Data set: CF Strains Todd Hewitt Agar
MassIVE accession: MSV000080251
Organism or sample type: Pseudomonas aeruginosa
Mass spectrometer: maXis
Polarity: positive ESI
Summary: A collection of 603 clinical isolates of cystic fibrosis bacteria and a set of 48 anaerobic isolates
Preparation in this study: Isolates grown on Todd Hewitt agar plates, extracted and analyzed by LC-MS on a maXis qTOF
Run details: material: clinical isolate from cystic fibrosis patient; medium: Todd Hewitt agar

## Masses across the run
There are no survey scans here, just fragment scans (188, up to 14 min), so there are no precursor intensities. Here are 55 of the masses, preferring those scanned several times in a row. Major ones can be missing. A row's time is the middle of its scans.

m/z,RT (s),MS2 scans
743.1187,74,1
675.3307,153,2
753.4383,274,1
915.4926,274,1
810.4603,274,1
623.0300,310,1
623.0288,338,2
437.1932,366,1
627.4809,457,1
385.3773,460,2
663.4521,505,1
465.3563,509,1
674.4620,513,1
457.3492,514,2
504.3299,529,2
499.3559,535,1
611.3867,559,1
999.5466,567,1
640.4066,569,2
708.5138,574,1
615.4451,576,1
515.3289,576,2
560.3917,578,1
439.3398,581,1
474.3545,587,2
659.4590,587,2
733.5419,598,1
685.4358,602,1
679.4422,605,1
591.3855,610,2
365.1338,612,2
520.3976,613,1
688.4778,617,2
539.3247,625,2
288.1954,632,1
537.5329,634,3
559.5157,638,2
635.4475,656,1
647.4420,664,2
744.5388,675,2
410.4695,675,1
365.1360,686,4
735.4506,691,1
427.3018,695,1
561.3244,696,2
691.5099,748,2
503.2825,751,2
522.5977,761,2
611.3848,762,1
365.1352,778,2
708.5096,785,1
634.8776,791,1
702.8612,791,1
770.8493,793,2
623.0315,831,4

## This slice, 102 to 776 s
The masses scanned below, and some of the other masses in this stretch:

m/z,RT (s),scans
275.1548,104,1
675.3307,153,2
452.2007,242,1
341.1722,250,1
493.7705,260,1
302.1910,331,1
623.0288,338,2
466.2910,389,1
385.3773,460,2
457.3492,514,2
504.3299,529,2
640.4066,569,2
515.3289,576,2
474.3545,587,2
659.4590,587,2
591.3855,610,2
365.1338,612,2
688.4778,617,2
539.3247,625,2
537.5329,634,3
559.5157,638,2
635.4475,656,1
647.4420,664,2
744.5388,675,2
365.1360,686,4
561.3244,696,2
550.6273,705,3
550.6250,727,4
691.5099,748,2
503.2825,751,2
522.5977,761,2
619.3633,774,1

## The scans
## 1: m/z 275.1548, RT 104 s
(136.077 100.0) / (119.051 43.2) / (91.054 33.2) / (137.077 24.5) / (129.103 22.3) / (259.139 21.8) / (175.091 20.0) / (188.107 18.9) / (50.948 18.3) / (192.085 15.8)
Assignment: Low-mass fragments fit 91.054 C7H7+.

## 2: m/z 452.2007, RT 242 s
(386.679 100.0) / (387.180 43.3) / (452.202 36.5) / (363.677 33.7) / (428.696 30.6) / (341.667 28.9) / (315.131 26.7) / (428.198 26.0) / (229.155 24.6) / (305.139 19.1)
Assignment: Unassigned.

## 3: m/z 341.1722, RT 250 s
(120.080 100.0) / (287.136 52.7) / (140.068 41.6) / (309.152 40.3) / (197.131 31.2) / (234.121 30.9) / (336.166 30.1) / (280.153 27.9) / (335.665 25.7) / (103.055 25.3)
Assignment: Low-mass fragments fit 120.080 C8H10N+, 103.055 C8H7+.

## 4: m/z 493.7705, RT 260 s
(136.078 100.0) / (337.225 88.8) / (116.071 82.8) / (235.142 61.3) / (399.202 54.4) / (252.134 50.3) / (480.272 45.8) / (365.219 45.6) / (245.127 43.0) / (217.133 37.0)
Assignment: Low-mass fragments fit 116.071 C5H10NO2+.

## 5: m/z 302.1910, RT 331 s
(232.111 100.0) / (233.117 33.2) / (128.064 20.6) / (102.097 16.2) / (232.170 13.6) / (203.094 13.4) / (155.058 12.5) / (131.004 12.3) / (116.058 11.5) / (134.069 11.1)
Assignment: Unknown.

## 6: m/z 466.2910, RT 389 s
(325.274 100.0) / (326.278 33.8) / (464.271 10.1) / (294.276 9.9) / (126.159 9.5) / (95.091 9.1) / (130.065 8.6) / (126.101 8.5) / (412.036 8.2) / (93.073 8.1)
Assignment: Assigned product ions: 325.274 C20H37O3+, 294.276 C19H36NO+. Best ion formula, uncertain: C22H45NO7P+.

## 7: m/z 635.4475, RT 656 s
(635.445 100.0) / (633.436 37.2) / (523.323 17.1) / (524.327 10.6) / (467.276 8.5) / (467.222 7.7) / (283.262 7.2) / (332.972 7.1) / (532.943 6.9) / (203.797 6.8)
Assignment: Unknown.

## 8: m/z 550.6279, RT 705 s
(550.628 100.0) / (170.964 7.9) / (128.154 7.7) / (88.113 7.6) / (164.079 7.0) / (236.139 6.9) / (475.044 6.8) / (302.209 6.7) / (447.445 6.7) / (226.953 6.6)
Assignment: Best ion formula, uncertain: C38H80N+.

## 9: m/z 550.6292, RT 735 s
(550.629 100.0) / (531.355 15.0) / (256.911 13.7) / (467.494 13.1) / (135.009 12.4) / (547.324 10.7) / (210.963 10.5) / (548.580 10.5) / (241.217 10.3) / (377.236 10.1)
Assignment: Best ion formula, uncertain: C38H80N+.

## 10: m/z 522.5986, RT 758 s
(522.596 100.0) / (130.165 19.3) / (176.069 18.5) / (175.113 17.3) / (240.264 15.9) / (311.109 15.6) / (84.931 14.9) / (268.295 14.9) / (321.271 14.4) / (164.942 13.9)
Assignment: Best ion formula, uncertain: C36H76N+. This scan alone may not settle the call. Some main peaks are unassigned, so the spectrum may be mixed.

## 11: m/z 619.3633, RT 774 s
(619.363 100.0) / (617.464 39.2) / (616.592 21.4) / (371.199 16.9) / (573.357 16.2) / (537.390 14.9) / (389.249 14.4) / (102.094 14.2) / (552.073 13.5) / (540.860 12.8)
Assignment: Losses from the precursor: CH2O2 to 573.357.

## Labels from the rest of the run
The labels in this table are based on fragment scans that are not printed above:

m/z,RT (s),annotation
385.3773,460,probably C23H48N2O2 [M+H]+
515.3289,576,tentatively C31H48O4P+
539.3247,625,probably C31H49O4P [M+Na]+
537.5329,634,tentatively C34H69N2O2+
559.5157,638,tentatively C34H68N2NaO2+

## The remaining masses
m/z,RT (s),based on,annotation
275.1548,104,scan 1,unassigned
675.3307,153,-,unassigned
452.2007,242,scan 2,unassigned
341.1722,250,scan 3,unassigned
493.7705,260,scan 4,unassigned
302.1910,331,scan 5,unassigned
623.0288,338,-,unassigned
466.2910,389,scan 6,tentatively C22H45NO7P+
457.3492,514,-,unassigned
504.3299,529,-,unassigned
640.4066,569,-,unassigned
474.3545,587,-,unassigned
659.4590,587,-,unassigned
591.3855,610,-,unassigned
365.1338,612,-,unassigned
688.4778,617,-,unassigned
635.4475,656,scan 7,unassigned
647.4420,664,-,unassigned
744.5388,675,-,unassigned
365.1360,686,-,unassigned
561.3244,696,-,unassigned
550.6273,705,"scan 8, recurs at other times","tentatively C38H80N+ (perhaps background, or a peak's tail)"
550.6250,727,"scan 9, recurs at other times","tentatively C38H80N+ (perhaps background, or a peak's tail)"
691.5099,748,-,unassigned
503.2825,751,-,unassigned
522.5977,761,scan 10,tentatively C36H76N+ (the spectrum may be mixed)
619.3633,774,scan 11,unassigned